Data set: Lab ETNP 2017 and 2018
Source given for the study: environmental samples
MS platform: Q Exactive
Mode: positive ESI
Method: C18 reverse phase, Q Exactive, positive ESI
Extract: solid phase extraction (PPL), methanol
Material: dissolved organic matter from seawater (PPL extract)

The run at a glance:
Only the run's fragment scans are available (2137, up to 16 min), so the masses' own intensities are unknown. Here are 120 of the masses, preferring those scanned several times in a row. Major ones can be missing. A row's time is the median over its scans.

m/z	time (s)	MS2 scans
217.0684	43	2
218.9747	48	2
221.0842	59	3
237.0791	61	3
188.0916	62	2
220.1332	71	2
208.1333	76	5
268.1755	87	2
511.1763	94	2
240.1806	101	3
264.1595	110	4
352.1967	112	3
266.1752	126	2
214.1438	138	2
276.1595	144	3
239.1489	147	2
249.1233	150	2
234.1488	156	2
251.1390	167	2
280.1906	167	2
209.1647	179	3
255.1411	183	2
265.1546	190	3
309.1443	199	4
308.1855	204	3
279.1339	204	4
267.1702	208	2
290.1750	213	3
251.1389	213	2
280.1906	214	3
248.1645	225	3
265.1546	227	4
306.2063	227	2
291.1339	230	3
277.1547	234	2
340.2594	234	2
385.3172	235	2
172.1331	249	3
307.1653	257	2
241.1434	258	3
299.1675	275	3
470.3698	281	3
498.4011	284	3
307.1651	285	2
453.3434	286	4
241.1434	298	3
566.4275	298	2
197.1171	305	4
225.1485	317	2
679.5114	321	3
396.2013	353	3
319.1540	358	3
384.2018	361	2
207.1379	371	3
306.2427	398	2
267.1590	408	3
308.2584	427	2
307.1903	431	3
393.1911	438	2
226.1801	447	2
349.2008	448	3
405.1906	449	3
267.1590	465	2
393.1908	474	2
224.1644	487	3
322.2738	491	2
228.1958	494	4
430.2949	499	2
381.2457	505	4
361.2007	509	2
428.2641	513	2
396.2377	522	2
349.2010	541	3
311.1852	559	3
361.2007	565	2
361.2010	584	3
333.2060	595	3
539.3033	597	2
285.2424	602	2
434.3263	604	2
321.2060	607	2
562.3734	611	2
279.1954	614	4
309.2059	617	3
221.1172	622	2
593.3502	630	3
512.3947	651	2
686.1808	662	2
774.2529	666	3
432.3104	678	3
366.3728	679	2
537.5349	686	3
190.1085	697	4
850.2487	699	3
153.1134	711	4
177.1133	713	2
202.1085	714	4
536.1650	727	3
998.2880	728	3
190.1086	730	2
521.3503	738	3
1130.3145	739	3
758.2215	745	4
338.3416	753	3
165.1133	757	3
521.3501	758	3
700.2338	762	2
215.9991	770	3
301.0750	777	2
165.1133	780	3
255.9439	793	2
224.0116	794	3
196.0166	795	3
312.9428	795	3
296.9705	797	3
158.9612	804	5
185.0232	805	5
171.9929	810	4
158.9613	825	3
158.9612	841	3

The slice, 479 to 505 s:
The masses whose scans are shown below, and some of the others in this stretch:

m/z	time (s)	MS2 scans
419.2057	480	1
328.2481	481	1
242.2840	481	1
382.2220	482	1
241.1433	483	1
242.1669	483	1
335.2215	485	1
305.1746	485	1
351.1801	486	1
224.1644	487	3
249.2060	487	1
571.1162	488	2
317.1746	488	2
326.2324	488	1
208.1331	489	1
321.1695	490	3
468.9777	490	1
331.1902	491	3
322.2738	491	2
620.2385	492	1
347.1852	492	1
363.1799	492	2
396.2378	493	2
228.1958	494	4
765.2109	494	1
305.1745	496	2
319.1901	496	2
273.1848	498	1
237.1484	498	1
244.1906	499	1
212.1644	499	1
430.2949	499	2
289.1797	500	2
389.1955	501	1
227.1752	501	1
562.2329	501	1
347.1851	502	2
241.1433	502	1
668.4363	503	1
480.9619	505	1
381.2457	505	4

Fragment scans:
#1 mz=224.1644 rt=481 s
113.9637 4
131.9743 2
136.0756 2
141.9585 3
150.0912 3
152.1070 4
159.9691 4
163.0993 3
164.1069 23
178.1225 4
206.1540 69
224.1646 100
Ion C13H22NO2+, likely [M+H]+ of C13H21NO2; structure open. Confidence 0.87.
Assigned peaks:
150.0912 C9H12NO+ (C4H10O lost)
152.1070 C9H14NO+ (C4H8O lost)
164.1069 C10H14NO+ (C3H8O lost)
178.1225 C11H16NO+ (C2H6O lost)
206.1540 C13H20NO+ (H2O lost)
224.1646 precursor

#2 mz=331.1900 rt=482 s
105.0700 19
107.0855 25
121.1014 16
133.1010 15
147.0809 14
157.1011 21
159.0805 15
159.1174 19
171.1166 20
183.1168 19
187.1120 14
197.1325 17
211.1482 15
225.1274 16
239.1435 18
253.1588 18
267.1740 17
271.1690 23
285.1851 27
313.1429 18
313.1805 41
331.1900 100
The ion is C20H27O4+. Confidence 1.00.
Assigned peaks:
105.0700 C8H9+
107.0855 C8H11+
121.1014 C9H13+
133.1010 C10H13+ (C10H14O4 lost)
147.0809 C10H11O+ (C10H16O3 lost)
157.1011 C12H13+ (C8H14O4 lost)
159.0805 C11H11O+ (C9H16O3 lost)
159.1174 C12H15+ (C8H12O4 lost)
171.1166 C13H15+ (C7H12O4 lost)
183.1168 C14H15+ (C6H12O4 lost)
187.1120 C13H15O+ (C7H12O3 lost)
197.1325 C15H17+ (C5H10O4 lost)
211.1482 C16H19+ (C4H8O4 lost)
225.1274 C16H17O+ (C4H10O3 lost)
239.1435 C17H19O+ (C3H8O3 lost)
253.1588 C18H21O+ (C2H6O3 lost)
267.1740 C19H23O+ (CH2O2 + H2O lost)
271.1690 C18H23O2+ (C2H4O2 lost)
285.1851 C19H25O2+ (CH2O2 lost)
313.1805 C20H25O3+ (H2O lost)
331.1900 precursor

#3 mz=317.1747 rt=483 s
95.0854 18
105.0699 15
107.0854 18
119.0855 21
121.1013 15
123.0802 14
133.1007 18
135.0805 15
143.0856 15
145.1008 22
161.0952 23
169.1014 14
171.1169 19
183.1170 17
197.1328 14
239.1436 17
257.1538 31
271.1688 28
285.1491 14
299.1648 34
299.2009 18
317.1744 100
The ion is C19H25O4+. Confidence 1.00.
Assigned peaks:
95.0854 C7H11+
105.0699 C8H9+
107.0854 C8H11+
119.0855 C9H11+ (C10H14O4 lost)
121.1013 C9H13+ (C10H12O4 lost)
123.0802 C8H11O+ (C11H14O3 lost)
133.1007 C10H13+ (C9H12O4 lost)
135.0805 C9H11O+ (C10H14O3 lost)
143.0856 C11H11+ (C8H14O4 lost)
145.1008 C11H13+ (C8H12O4 lost)
161.0952 C11H13O+ (C8H12O3 lost)
169.1014 C13H13+ (C6H12O4 lost)
171.1169 C13H15+ (C6H10O4 lost)
183.1170 C14H15+ (C5H10O4 lost)
197.1328 C15H17+ (C4H8O4 lost)
239.1436 C17H19O+ (C2H6O3 lost)
257.1538 C17H21O2+ (C2H4O2 lost)
271.1688 C18H23O2+ (CH2O2 lost)
285.1491 C18H21O3+ (CH4O lost)
299.1648 C19H23O3+ (H2O lost)
317.1744 precursor

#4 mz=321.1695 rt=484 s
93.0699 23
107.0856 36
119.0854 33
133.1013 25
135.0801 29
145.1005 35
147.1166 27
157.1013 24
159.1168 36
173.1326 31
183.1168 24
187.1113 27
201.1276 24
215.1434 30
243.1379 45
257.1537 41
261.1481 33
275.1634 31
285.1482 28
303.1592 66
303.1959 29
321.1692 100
Ion C18H25O5+, likely [M+H]+ of C18H24O5; structure open. Confidence 0.89.
Assigned peaks:
93.0699 C7H9+
107.0856 C8H11+
119.0854 C9H11+
133.1013 C10H13+ (C8H12O5 lost)
135.0801 C9H11O+ (C9H14O4 lost)
145.1005 C11H13+ (C7H12O5 lost)
147.1166 C11H15+ (C7H10O5 lost)
157.1013 C12H13+ (C6H12O5 lost)
159.1168 C12H15+ (C6H10O5 lost)
173.1326 C13H17+ (C5H8O5 lost)
183.1168 C14H15+ (C4H10O5 lost)
187.1113 C13H15O+ (C5H10O4 lost)
201.1276 C14H17O+ (C4H8O4 lost)
215.1434 C15H19O+ (C3H6O4 lost)
243.1379 C16H19O2+ (C2H6O3 lost)
257.1537 C17H21O2+ (CH2O2 + H2O lost)
261.1481 C16H21O3+ (C2H4O2 lost)
275.1634 C17H23O3+ (CH2O2 lost)
285.1482 C18H21O3+ (2 H2O lost)
303.1592 C18H23O4+ (H2O lost)
321.1692 precursor

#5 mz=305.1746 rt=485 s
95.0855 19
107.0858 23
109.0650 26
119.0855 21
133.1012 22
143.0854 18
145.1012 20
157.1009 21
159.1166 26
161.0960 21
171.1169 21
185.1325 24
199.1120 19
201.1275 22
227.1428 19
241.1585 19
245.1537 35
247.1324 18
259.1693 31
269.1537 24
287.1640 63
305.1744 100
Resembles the [M+H]+ spectrum of parthenolide (C=C1C(=O)OC2C1CCC(C)=CCCC1(C)OC21, m/z 249.1485); the precursor differs by +C3H4O. That gives C18H24O4 ([M+H]+). Treat the relationship as a lead only.
Assigned peaks:
95.0855 C7H11+
107.0858 C8H11+ (C10H14O4 lost)
109.0650 C7H9O+ (C11H16O3 lost)
119.0855 C9H11+ (C9H14O4 lost)
133.1012 C10H13+ (C8H12O4 lost)
143.0854 C11H11+ (C7H14O4 lost)
145.1012 C11H13+ (C7H12O4 lost)
157.1009 C12H13+ (C6H12O4 lost)
159.1166 C12H15+ (C6H10O4 lost)
161.0960 C11H13O+ (C7H12O3 lost)
171.1169 C13H15+ (C5H10O4 lost)
185.1325 C14H17+ (C4H8O4 lost)
199.1120 C14H15O+ (C4H10O3 lost)
201.1275 C14H17O+ (C4H8O3 lost)
227.1428 C16H19O+ (C2H6O3 lost)
241.1585 C17H21O+ (CH2O2 + H2O lost)
245.1537 C16H21O2+ (C2H4O2 lost)
247.1324 C15H19O3+ (C3H6O lost)
259.1693 C17H23O2+ (CH2O2 lost)
269.1537 C18H21O2+ (2 H2O lost)
287.1640 C18H23O3+ (H2O lost)
305.1744 precursor

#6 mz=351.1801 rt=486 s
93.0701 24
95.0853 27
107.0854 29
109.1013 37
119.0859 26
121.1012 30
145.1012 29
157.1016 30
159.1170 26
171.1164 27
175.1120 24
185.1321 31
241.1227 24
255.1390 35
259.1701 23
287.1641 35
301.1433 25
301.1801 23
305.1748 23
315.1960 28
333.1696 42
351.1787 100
Ion C19H27O6+, likely [M+H]+ of C19H26O6; structure open. Confidence 0.86.
Assigned peaks:
93.0701 C7H9+
95.0853 C7H11+
107.0854 C8H11+
109.1013 C8H13+
119.0859 C9H11+
121.1012 C9H13+
145.1012 C11H13+
157.1016 C12H13+ (C7H14O6 lost)
159.1170 C12H15+ (C7H12O6 lost)
171.1164 C13H15+ (C6H12O6 lost)
175.1120 C12H15O+ (C7H12O5 lost)
185.1321 C14H17+ (C5H10O6 lost)
241.1227 C16H17O2+
259.1701 C17H23O2+ (C2H4O4 lost)
287.1641 C18H23O3+ (CH2O2 + H2O lost)
301.1433 C18H21O4+
305.1748 C18H25O4+ (CH2O2 lost)
333.1696 C19H25O5+ (H2O lost)
351.1787 precursor

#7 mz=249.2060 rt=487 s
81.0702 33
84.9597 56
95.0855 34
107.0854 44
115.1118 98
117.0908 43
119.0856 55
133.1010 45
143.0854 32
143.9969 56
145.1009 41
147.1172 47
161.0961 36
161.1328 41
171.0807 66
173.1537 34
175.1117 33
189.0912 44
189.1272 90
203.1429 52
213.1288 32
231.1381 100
Ion formula probably C13H29O4+. This scan alone may not settle the call. Some main peaks are unassigned, so the spectrum may be mixed.

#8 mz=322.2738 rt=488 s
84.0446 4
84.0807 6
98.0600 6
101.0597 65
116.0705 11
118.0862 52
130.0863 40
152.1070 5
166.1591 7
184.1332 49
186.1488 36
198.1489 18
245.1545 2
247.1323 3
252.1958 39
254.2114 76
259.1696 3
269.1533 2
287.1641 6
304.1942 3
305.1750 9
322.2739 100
Ion C20H36NO2+, likely [M+H]+ of C20H35NO2; structure open. Confidence 0.89.
Assigned peaks:
84.0446 C4H6NO+
84.0807 C5H10N+
98.0600 C5H8NO+
101.0597 C5H9O2+
116.0705 C5H10NO2+
118.0862 C5H12NO2+
130.0863 C6H12NO2+ (C14H24 lost)
152.1070 C9H14NO+ (C11H22O lost)
166.1591 C11H20N+ (C9H16O2 lost)
184.1332 C10H18NO2+ (C10H18 lost)
186.1488 C10H20NO2+ (C10H16 lost)
198.1489 C11H20NO2+ (C9H16 lost)
252.1958 C15H26NO2+ (C5H10 lost)
254.2114 C15H28NO2+ (C5H8 lost)
322.2739 precursor

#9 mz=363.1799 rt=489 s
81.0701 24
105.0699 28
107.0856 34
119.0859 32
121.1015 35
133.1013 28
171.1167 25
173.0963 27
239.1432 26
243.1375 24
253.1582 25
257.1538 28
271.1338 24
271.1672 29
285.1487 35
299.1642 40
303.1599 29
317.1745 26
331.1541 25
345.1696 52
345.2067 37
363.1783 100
Ion C20H27O6+, likely [M+H]+ of C20H26O6; structure open. Confidence 0.71.
Assigned peaks:
81.0701 C6H9+
105.0699 C8H9+
107.0856 C8H11+
119.0859 C9H11+
121.1015 C9H13+
133.1013 C10H13+
171.1167 C13H15+ (C7H12O6 lost)
173.0963 C12H13O+ (C8H14O5 lost)
239.1432 C17H19O+ (C3H8O5 lost)
243.1375 C16H19O2+ (C4H8O4 lost)
253.1582 C18H21O+ (C2H6O5 lost)
257.1538 C17H21O2+ (C3H6O4 lost)
271.1338 C17H19O3+ (C3H8O3 lost)
285.1487 C18H21O3+ (C2H6O3 lost)
299.1642 C19H23O3+ (CH2O2 + H2O lost)
303.1599 C18H23O4+ (C2H4O2 lost)
317.1745 C19H25O4+ (CH2O2 lost)
331.1541 C19H23O5+ (CH4O lost)
345.1696 C20H25O5+ (H2O lost)
363.1783 precursor

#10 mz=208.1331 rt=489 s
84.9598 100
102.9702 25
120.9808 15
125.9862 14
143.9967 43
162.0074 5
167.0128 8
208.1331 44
Ion formula probably C12H18NO2+. Some main peaks are unassigned, so the spectrum may be mixed.

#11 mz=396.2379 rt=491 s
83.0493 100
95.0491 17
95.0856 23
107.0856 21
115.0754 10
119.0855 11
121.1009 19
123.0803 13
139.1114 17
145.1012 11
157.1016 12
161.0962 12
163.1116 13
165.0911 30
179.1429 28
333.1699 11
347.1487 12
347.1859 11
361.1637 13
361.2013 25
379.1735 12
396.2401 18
The ion is C21H34NO6+. Confidence 1.00.
Assigned peaks:
83.0493 C5H7O+
95.0491 C6H7O+
95.0856 C7H11+
107.0856 C8H11+
115.0754 C6H11O2+
119.0855 C9H11+
121.1009 C9H13+
123.0803 C8H11O+
139.1114 C9H15O+
145.1012 C11H13+
157.1016 C12H13+
161.0962 C11H13O+
163.1116 C11H15O+
165.0911 C10H13O2+
179.1429 C12H19O+
333.1699 C19H25O5+
347.1859 C20H27O5+
361.2013 C21H29O5+ (H2O + NH3 lost)
396.2401 precursor

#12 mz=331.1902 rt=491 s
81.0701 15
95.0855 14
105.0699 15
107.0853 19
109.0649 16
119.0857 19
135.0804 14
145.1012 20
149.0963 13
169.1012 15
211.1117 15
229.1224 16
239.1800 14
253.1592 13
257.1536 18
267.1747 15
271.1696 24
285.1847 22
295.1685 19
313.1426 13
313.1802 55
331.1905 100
The ion is C20H27O4+. Confidence 1.00.
Assigned peaks:
81.0701 C6H9+
95.0855 C7H11+
105.0699 C8H9+
107.0853 C8H11+
109.0649 C7H9O+
119.0857 C9H11+
135.0804 C9H11O+ (C11H16O3 lost)
145.1012 C11H13+ (C9H14O4 lost)
149.0963 C10H13O+ (C10H14O3 lost)
169.1012 C13H13+ (C7H14O4 lost)
211.1117 C15H15O+ (C5H12O3 lost)
229.1224 C15H17O2+ (C5H10O2 lost)
239.1800 C18H23+ (C2H4O4 lost)
253.1592 C18H21O+ (C2H6O3 lost)
257.1536 C17H21O2+ (C3H6O2 lost)
267.1747 C19H23O+ (CH2O2 + H2O lost)
271.1696 C18H23O2+ (C2H4O2 lost)
285.1847 C19H25O2+ (CH2O2 lost)
295.1685 C20H23O2+ (2 H2O lost)
313.1802 C20H25O3+ (H2O lost)
331.1905 precursor

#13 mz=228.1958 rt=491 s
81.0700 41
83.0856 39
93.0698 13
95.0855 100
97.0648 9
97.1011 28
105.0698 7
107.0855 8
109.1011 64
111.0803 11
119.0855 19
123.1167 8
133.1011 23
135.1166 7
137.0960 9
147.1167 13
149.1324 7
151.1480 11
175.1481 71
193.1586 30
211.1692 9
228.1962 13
The ion is C13H26NO2+. Confidence 1.00. Class: Fatty Acyls.
Assigned peaks:
81.0700 C6H9+ (C7H17NO2 lost)
83.0856 C6H11+ (C7H15NO2 lost)
93.0698 C7H9+
95.0855 C7H11+ (C6H15NO2 lost)
97.0648 C6H9O+ (C7H17NO lost)
97.1011 C7H13+ (C6H13NO2 lost)
105.0698 C8H9+
107.0855 C8H11+
109.1011 C8H13+ (C5H13NO2 lost)
111.0803 C7H11O+ (C6H15NO lost)
119.0855 C9H11+
123.1167 C9H15+ (C4H11NO2 lost)
133.1011 C10H13+
135.1166 C10H15+
147.1167 C11H15+
149.1324 C11H17+
151.1480 C11H19+ (C2H7NO2 lost)
175.1481 C13H19+ (2 H2O + NH3 lost)
193.1586 C13H21O+ (H2O + NH3 lost)
211.1692 C13H23O2+ (NH3 lost)
228.1962 precursor

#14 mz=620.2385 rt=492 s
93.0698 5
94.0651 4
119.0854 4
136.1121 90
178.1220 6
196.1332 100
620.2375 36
Formula candidates: C23H42NO18+ 0.57; C36H34N3O7+ 0.13. Under C23H42NO18+: fragment formulas: 196.1332 C11H18NO2+, 178.1220 C11H16NO+, 136.1121 C9H14N+, 94.0651 C6H8N+, 93.0698 C7H9+.

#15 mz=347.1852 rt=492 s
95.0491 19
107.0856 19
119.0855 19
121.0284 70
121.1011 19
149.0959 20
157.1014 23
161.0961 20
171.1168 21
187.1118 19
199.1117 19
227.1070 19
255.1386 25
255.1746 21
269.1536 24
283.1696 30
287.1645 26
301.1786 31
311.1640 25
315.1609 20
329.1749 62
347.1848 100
The ion is C20H27O5+. Confidence 1.00.
Assigned peaks:
95.0491 C6H7O+
107.0856 C8H11+
119.0855 C9H11+
121.0284 C7H5O2+
121.1011 C9H13+
149.0959 C10H13O+ (C10H14O4 lost)
157.1014 C12H13+ (C8H14O5 lost)
161.0961 C11H13O+ (C9H14O4 lost)
171.1168 C13H15+ (C7H12O5 lost)
187.1118 C13H15O+ (C7H12O4 lost)
199.1117 C14H15O+ (C6H12O4 lost)
227.1070 C15H15O2+ (C5H12O3 lost)
255.1386 C17H19O2+ (C3H8O3 lost)
255.1746 C18H23O+ (C2H4O4 lost)
269.1536 C18H21O2+ (C2H6O3 lost)
283.1696 C19H23O2+ (CH2O2 + H2O lost)
287.1645 C18H23O3+ (C2H4O2 lost)
311.1640 C20H23O3+ (2 H2O lost)
329.1749 C20H25O4+ (H2O lost)
347.1848 precursor

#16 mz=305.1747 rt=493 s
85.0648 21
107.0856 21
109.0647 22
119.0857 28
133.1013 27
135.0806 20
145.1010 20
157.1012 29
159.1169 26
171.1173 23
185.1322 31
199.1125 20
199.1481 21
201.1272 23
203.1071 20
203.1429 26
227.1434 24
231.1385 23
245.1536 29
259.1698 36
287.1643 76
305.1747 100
The ion is C18H25O4+. Confidence 1.00.
Assigned peaks:
85.0648 C5H9O+
107.0856 C8H11+ (C10H14O4 lost)
109.0647 C7H9O+ (C11H16O3 lost)
119.0857 C9H11+ (C9H14O4 lost)
133.1013 C10H13+ (C8H12O4 lost)
135.0806 C9H11O+ (C9H14O3 lost)
145.1010 C11H13+ (C7H12O4 lost)
157.1012 C12H13+ (C6H12O4 lost)
159.1169 C12H15+ (C6H10O4 lost)
171.1173 C13H15+ (C5H10O4 lost)
185.1322 C14H17+ (C4H8O4 lost)
199.1125 C14H15O+ (C4H10O3 lost)
199.1481 C15H19+ (C3H6O4 lost)
201.1272 C14H17O+ (C4H8O3 lost)
203.1071 C13H15O2+ (C5H10O2 lost)
203.1429 C14H19O+ (C4H6O3 lost)
227.1434 C16H19O+ (C2H6O3 lost)
231.1385 C15H19O2+ (C3H6O2 lost)
245.1536 C16H21O2+ (C2H4O2 lost)
259.1698 C17H23O2+ (CH2O2 lost)
287.1643 C18H23O3+ (H2O lost)
305.1747 precursor

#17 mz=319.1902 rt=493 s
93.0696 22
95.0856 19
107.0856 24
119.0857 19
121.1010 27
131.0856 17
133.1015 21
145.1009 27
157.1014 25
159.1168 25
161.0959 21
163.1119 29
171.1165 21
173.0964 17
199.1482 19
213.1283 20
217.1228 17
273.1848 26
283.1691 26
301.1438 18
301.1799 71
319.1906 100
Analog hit: parthenolide | C=C1C(=O)OC2C1CCC(C)=CCCC1(C)OC21 | [M+H]+ | delta +70.0419 | +C4H6O. Ion C19H27O4+, neutral C19H26O4. Treat the relationship as a lead only.
Assigned peaks:
93.0696 C7H9+
95.0856 C7H11+
107.0856 C8H11+
119.0857 C9H11+
121.1010 C9H13+ (C10H14O4 lost)
131.0856 C10H11+ (C9H16O4 lost)
133.1015 C10H13+ (C9H14O4 lost)
145.1009 C11H13+ (C8H14O4 lost)
157.1014 C12H13+ (C7H14O4 lost)
159.1168 C12H15+ (C7H12O4 lost)
161.0959 C11H13O+ (C8H14O3 lost)
163.1119 C11H15O+ (C8H12O3 lost)
171.1165 C13H15+ (C6H12O4 lost)
173.0964 C12H13O+ (C7H14O3 lost)
213.1283 C15H17O+ (C4H10O3 lost)
217.1228 C14H17O2+ (C5H10O2 lost)
273.1848 C18H25O2+ (CH2O2 lost)
283.1691 C19H23O2+ (2 H2O lost)
301.1799 C19H25O3+ (H2O lost)
319.1906 precursor

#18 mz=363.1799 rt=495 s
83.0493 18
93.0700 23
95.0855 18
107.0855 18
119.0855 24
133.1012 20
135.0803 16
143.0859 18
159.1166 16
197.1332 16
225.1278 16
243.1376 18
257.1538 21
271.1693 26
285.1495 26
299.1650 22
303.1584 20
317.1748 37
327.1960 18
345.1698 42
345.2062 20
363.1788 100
Ion C20H27O6+, likely [M+H]+ of C20H26O6; structure open. Confidence 0.83.
Assigned peaks:
83.0493 C5H7O+
93.0700 C7H9+
95.0855 C7H11+
107.0855 C8H11+
119.0855 C9H11+
133.1012 C10H13+
135.0803 C9H11O+
143.0859 C11H11+
159.1166 C12H15+
197.1332 C15H17+ (C5H10O6 lost)
225.1278 C16H17O+ (C4H10O5 lost)
243.1376 C16H19O2+ (C4H8O4 lost)
257.1538 C17H21O2+ (C3H6O4 lost)
271.1693 C18H23O2+ (C2H4O4 lost)
285.1495 C18H21O3+ (C2H6O3 lost)
299.1650 C19H23O3+ (CH2O2 + H2O lost)
303.1584 C18H23O4+ (C2H4O2 lost)
317.1748 C19H25O4+ (CH2O2 lost)
345.1698 C20H25O5+ (H2O lost)
363.1788 precursor

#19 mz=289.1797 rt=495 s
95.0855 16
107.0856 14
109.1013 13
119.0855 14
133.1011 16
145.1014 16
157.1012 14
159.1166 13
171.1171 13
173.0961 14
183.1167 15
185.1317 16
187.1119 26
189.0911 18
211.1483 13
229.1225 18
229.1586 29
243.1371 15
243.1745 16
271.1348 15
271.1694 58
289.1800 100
The ion is C18H25O3+. Confidence 1.00.
Assigned peaks:
95.0855 C7H11+ (C11H14O3 lost)
107.0856 C8H11+ (C10H14O3 lost)
109.1013 C8H13+ (C10H12O3 lost)
119.0855 C9H11+ (C9H14O3 lost)
133.1011 C10H13+ (C8H12O3 lost)
145.1014 C11H13+ (C7H12O3 lost)
157.1012 C12H13+ (C6H12O3 lost)
159.1166 C12H15+ (C6H10O3 lost)
171.1171 C13H15+ (C5H10O3 lost)
173.0961 C12H13O+ (C6H12O2 lost)
183.1167 C14H15+ (C4H10O3 lost)
185.1317 C14H17+ (C4H8O3 lost)
187.1119 C13H15O+ (C5H10O2 lost)
189.0911 C12H13O2+ (C6H12O lost)
211.1483 C16H19+ (C2H6O3 lost)
229.1225 C15H17O2+ (C3H8O lost)
229.1586 C16H21O+ (C2H4O2 lost)
243.1371 C16H19O2+ (C2H6O lost)
243.1745 C17H23O+ (CH2O2 lost)
271.1694 C18H23O2+ (H2O lost)
289.1800 precursor

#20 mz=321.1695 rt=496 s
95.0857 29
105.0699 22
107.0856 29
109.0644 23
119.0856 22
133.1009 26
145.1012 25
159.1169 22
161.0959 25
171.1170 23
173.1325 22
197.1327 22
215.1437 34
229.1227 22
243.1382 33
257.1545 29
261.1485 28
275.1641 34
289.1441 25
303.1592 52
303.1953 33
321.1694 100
Ion C18H25O5+, likely [M+H]+ of C18H24O5; structure open. Confidence 0.88.
Assigned peaks:
95.0857 C7H11+
105.0699 C8H9+
107.0856 C8H11+
109.0644 C7H9O+
119.0856 C9H11+
133.1009 C10H13+ (C8H12O5 lost)
145.1012 C11H13+ (C7H12O5 lost)
159.1169 C12H15+ (C6H10O5 lost)
161.0959 C11H13O+ (C7H12O4 lost)
171.1170 C13H15+ (C5H10O5 lost)
173.1325 C13H17+ (C5H8O5 lost)
197.1327 C15H17+ (C3H8O5 lost)
215.1437 C15H19O+ (C3H6O4 lost)
229.1227 C15H17O2+ (C3H8O3 lost)
243.1382 C16H19O2+ (C2H6O3 lost)
257.1545 C17H21O2+ (CH2O2 + H2O lost)
261.1485 C16H21O3+ (C2H4O2 lost)
275.1641 C17H23O3+ (CH2O2 lost)
289.1441 C17H21O4+ (CH4O lost)
303.1592 C18H23O4+ (H2O lost)
321.1694 precursor

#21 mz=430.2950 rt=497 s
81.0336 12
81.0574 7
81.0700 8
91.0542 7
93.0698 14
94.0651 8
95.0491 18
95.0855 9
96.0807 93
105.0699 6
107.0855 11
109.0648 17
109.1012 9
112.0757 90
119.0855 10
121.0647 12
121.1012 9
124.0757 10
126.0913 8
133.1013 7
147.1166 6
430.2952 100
The ion is C26H40NO4+. Confidence 1.00.
Assigned peaks:
81.0336 C5H5O+
81.0700 C6H9+
91.0542 C7H7+
93.0698 C7H9+
94.0651 C6H8N+
95.0491 C6H7O+
95.0855 C7H11+
96.0807 C6H10N+
105.0699 C8H9+
107.0855 C8H11+
109.0648 C7H9O+
109.1012 C8H13+
112.0757 C6H10NO+
119.0855 C9H11+
121.0647 C8H9O+
121.1012 C9H13+
124.0757 C7H10NO+
126.0913 C7H12NO+
133.1013 C10H13+
147.1166 C11H15+
430.2952 precursor

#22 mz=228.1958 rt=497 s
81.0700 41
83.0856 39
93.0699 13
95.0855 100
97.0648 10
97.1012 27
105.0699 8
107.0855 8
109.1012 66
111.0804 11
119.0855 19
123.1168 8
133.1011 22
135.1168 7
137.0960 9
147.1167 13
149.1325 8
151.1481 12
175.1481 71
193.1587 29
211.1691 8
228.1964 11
The ion is C13H26NO2+. Confidence 1.00. Class: Fatty Acyls.
Assigned peaks:
81.0700 C6H9+ (C7H17NO2 lost)
83.0856 C6H11+ (C7H15NO2 lost)
93.0699 C7H9+
95.0855 C7H11+ (C6H15NO2 lost)
97.0648 C6H9O+ (C7H17NO lost)
97.1012 C7H13+ (C6H13NO2 lost)
105.0699 C8H9+
107.0855 C8H11+
109.1012 C8H13+ (C5H13NO2 lost)
111.0804 C7H11O+ (C6H15NO lost)
119.0855 C9H11+
123.1168 C9H15+ (C4H11NO2 lost)
133.1011 C10H13+
135.1168 C10H15+
147.1167 C11H15+
149.1325 C11H17+
151.1481 C11H19+ (C2H7NO2 lost)
175.1481 C13H19+ (2 H2O + NH3 lost)
193.1587 C13H21O+ (H2O + NH3 lost)
211.1691 C13H23O2+ (NH3 lost)
228.1964 precursor

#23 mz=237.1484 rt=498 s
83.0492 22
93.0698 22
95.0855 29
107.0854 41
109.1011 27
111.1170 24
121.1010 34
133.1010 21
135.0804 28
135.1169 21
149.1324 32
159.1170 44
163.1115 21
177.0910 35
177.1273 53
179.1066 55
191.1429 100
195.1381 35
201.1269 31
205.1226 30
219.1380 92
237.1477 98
Ion C14H21O3+, likely [M+H]+ of C14H20O3; structure open. Confidence 0.75.
Assigned peaks:
83.0492 C5H7O+ (C9H14O2 lost)
93.0698 C7H9+ (C7H12O3 lost)
95.0855 C7H11+ (C7H10O3 lost)
107.0854 C8H11+ (C6H10O3 lost)
109.1011 C8H13+ (C6H8O3 lost)
111.1170 C8H15+ (C6H6O3 lost)
121.1010 C9H13+ (C5H8O3 lost)
133.1010 C10H13+ (C4H8O3 lost)
135.0804 C9H11O+ (C5H10O2 lost)
135.1169 C10H15+ (C4H6O3 lost)
149.1324 C11H17+ (C3H4O3 lost)
159.1170 C12H15+ (C2H6O3 lost)
163.1115 C11H15O+ (C3H6O2 lost)
177.0910 C11H13O2+ (C3H8O lost)
177.1273 C12H17O+ (C2H4O2 lost)
179.1066 C11H15O2+ (C3H6O lost)
191.1429 C13H19O+ (CH2O2 lost)
195.1381 C12H19O2+ (C2H2O lost)
201.1269 C14H17O+ (2 H2O lost)
205.1226 C13H17O2+ (CH4O lost)
219.1380 C14H19O2+ (H2O lost)
237.1477 precursor

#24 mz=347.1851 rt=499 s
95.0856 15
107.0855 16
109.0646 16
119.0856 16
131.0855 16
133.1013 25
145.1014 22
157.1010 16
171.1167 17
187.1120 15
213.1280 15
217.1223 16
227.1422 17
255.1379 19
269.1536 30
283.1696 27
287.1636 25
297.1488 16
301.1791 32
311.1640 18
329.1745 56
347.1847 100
The ion is C20H27O5+. Confidence 0.99.
Assigned peaks:
95.0856 C7H11+
107.0855 C8H11+
109.0646 C7H9O+
119.0856 C9H11+
131.0855 C10H11+
133.1013 C10H13+
145.1014 C11H13+
157.1010 C12H13+ (C8H14O5 lost)
171.1167 C13H15+ (C7H12O5 lost)
187.1120 C13H15O+ (C7H12O4 lost)
213.1280 C15H17O+ (C5H10O4 lost)
217.1223 C14H17O2+ (C6H10O3 lost)
227.1422 C16H19O+ (C4H8O4 lost)
255.1379 C17H19O2+ (C3H8O3 lost)
269.1536 C18H21O2+ (C2H6O3 lost)
283.1696 C19H23O2+ (CH2O2 + H2O lost)
287.1636 C18H23O3+ (C2H4O2 lost)
297.1488 C19H21O3+
301.1791 C19H25O3+ (CH2O2 lost)
311.1640 C20H23O3+ (2 H2O lost)
329.1745 C20H25O4+ (H2O lost)
347.1847 precursor

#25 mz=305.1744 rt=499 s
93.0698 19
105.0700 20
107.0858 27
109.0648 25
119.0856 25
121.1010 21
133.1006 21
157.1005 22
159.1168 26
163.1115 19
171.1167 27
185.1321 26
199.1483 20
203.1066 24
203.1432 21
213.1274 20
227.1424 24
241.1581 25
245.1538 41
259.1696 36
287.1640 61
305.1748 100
The ion is C18H25O4+. Confidence 1.00.
Assigned peaks:
93.0698 C7H9+
105.0700 C8H9+
107.0858 C8H11+ (C10H14O4 lost)
109.0648 C7H9O+ (C11H16O3 lost)
119.0856 C9H11+ (C9H14O4 lost)
121.1010 C9H13+ (C9H12O4 lost)
133.1006 C10H13+ (C8H12O4 lost)
157.1005 C12H13+ (C6H12O4 lost)
159.1168 C12H15+ (C6H10O4 lost)
163.1115 C11H15O+ (C7H10O3 lost)
171.1167 C13H15+ (C5H10O4 lost)
185.1321 C14H17+ (C4H8O4 lost)
199.1483 C15H19+ (C3H6O4 lost)
203.1066 C13H15O2+ (C5H10O2 lost)
203.1432 C14H19O+ (C4H6O3 lost)
213.1274 C15H17O+ (C3H8O3 lost)
227.1424 C16H19O+ (C2H6O3 lost)
241.1581 C17H21O+ (CH2O2 + H2O lost)
245.1538 C16H21O2+ (C2H4O2 lost)
259.1696 C17H23O2+ (CH2O2 lost)
287.1640 C18H23O3+ (H2O lost)
305.1748 precursor

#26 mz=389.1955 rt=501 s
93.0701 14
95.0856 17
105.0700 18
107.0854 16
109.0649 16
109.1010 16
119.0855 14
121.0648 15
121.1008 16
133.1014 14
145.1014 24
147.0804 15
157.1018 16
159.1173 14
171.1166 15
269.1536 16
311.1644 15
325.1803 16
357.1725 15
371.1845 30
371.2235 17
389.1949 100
The ion is C22H29O6+. Confidence 1.00.
Assigned peaks:
93.0701 C7H9+
95.0856 C7H11+
105.0700 C8H9+
107.0854 C8H11+
109.0649 C7H9O+
109.1010 C8H13+
119.0855 C9H11+
121.0648 C8H9O+
121.1008 C9H13+
133.1014 C10H13+
145.1014 C11H13+
147.0804 C10H11O+
157.1018 C12H13+
159.1173 C12H15+
171.1166 C13H15+
269.1536 C18H21O2+ (C4H8O4 lost)
311.1644 C20H23O3+ (C2H6O3 lost)
325.1803 C21H25O3+ (CH2O2 + H2O lost)
371.1845 C22H27O5+ (H2O lost)
389.1949 precursor

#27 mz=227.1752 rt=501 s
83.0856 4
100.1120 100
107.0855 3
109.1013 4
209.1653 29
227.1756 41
The ion is C12H23N2O2+. Confidence 1.00.
Assigned peaks:
83.0856 C6H11+ (C6H12N2O2 lost)
100.1120 C6H14N+ (C6H9NO2 lost)
209.1653 C12H21N2O+ (H2O lost)
227.1756 precursor

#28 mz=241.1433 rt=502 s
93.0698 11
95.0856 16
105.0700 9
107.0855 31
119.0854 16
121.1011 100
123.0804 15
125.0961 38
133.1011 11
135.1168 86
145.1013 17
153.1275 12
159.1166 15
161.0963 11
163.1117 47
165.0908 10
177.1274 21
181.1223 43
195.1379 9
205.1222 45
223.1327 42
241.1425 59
Ion C13H21O4+, likely [M+H]+ of C13H20O4; structure open. Confidence 0.96.
Assigned peaks:
93.0698 C7H9+ (C6H12O4 lost)
95.0856 C7H11+ (C6H10O4 lost)
105.0700 C8H9+ (C5H12O4 lost)
107.0855 C8H11+ (C5H10O4 lost)
119.0854 C9H11+ (C4H10O4 lost)
121.1011 C9H13+ (C4H8O4 lost)
123.0804 C8H11O+ (C5H10O3 lost)
125.0961 C8H13O+ (C5H8O3 lost)
133.1011 C10H13+ (C3H8O4 lost)
135.1168 C10H15+ (C3H6O4 lost)
145.1013 C11H13+
153.1275 C10H17O+ (C3H4O3 lost)
159.1166 C12H15+
161.0963 C11H13O+
163.1117 C11H15O+ (C2H6O3 lost)
165.0908 C10H13O2+ (C3H8O2 lost)
177.1274 C12H17O+ (CH2O2 + H2O lost)
181.1223 C11H17O2+ (C2H4O2 lost)
195.1379 C12H19O2+ (CH2O2 lost)
205.1222 C13H17O2+ (2 H2O lost)
223.1327 C13H19O3+ (H2O lost)
241.1425 precursor

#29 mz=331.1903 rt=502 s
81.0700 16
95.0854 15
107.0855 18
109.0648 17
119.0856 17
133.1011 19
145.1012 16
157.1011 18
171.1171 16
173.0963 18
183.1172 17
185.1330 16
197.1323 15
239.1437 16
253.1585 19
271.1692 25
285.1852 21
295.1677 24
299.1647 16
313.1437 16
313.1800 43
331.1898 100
The ion is C20H27O4+. Confidence 0.99.
Assigned peaks:
81.0700 C6H9+
95.0854 C7H11+
107.0855 C8H11+
109.0648 C7H9O+
119.0856 C9H11+
133.1011 C10H13+ (C10H14O4 lost)
145.1012 C11H13+ (C9H14O4 lost)
157.1011 C12H13+ (C8H14O4 lost)
171.1171 C13H15+ (C7H12O4 lost)
173.0963 C12H13O+ (C8H14O3 lost)
183.1172 C14H15+ (C6H12O4 lost)
185.1330 C14H17+ (C6H10O4 lost)
197.1323 C15H17+ (C5H10O4 lost)
239.1437 C17H19O+ (C3H8O3 lost)
253.1585 C18H21O+ (C2H6O3 lost)
271.1692 C18H23O2+ (C2H4O2 lost)
285.1852 C19H25O2+ (CH2O2 lost)
299.1647 C19H23O3+ (CH4O lost)
313.1800 C20H25O3+ (H2O lost)
331.1898 precursor

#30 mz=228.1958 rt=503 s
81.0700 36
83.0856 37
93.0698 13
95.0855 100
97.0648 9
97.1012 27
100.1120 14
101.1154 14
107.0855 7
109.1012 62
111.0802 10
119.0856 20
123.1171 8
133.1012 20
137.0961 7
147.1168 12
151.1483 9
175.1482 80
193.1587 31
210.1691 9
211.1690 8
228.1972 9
The ion is C13H26NO2+. Confidence 1.00. Class: Fatty Acyls.
Assigned peaks:
81.0700 C6H9+ (C7H17NO2 lost)
83.0856 C6H11+ (C7H15NO2 lost)
93.0698 C7H9+
95.0855 C7H11+ (C6H15NO2 lost)
97.0648 C6H9O+ (C7H17NO lost)
97.1012 C7H13+ (C6H13NO2 lost)
100.1120 C6H14N+ (C7H12O2 lost)
107.0855 C8H11+
109.1012 C8H13+ (C5H13NO2 lost)
111.0802 C7H11O+ (C6H15NO lost)
119.0856 C9H11+
123.1171 C9H15+ (C4H11NO2 lost)
133.1012 C10H13+
147.1168 C11H15+
151.1483 C11H19+ (C2H7NO2 lost)
175.1482 C13H19+ (2 H2O + NH3 lost)
193.1587 C13H21O+ (H2O + NH3 lost)
211.1690 C13H23O2+ (NH3 lost)
228.1972 precursor

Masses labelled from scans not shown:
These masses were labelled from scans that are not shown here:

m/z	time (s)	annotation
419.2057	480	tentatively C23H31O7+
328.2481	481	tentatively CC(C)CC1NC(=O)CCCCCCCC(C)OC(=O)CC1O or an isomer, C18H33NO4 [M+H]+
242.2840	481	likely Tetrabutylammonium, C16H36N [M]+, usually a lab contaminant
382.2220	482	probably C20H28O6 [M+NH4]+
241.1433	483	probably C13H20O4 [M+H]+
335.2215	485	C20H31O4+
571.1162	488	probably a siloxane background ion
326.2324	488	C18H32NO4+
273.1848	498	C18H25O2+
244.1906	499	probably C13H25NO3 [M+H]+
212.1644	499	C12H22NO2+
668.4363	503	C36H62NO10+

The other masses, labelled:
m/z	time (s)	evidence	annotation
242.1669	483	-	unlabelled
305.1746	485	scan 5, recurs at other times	probably C18H24O4 [M+H]+ (perhaps background, or a peak's tail)
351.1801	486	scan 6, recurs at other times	probably C19H26O6 [M+H]+ (perhaps background, or a peak's tail)
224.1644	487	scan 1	probably C13H21NO2 [M+H]+
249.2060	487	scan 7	tentatively C13H29O4+ (the spectrum may be mixed)
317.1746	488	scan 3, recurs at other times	C19H25O4+ (perhaps background, or a peak's tail)
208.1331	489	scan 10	tentatively C12H18NO2+ (the spectrum may be mixed)
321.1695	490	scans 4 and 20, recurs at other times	probably C18H24O5 [M+H]+ (perhaps background, or a peak's tail)
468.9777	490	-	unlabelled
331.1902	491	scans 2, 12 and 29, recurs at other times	C20H27O4+ (perhaps background, or a peak's tail)
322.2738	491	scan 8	probably C20H35NO2 [M+H]+
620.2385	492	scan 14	unlabelled
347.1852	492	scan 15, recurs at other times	C20H27O5+ (perhaps background, or a peak's tail)
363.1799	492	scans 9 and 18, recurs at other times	probably C20H26O6 [M+H]+ (perhaps background, or a peak's tail)
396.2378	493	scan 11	C21H34NO6+
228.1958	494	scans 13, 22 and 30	C13H26NO2+
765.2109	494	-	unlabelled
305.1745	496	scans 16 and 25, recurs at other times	C18H25O4+ (perhaps background, or a peak's tail)
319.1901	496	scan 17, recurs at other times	probably C19H26O4 [M+H]+ (perhaps background, or a peak's tail)
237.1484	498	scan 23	probably C14H20O3 [M+H]+
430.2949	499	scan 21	C26H40NO4+
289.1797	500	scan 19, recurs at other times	C18H25O3+ (perhaps background, or a peak's tail)
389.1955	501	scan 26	C22H29O6+
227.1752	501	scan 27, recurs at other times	C12H23N2O2+ (perhaps background, or a peak's tail)
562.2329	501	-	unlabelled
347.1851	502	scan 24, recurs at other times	C20H27O5+ (perhaps background, or a peak's tail)
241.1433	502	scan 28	probably C13H20O4 [M+H]+
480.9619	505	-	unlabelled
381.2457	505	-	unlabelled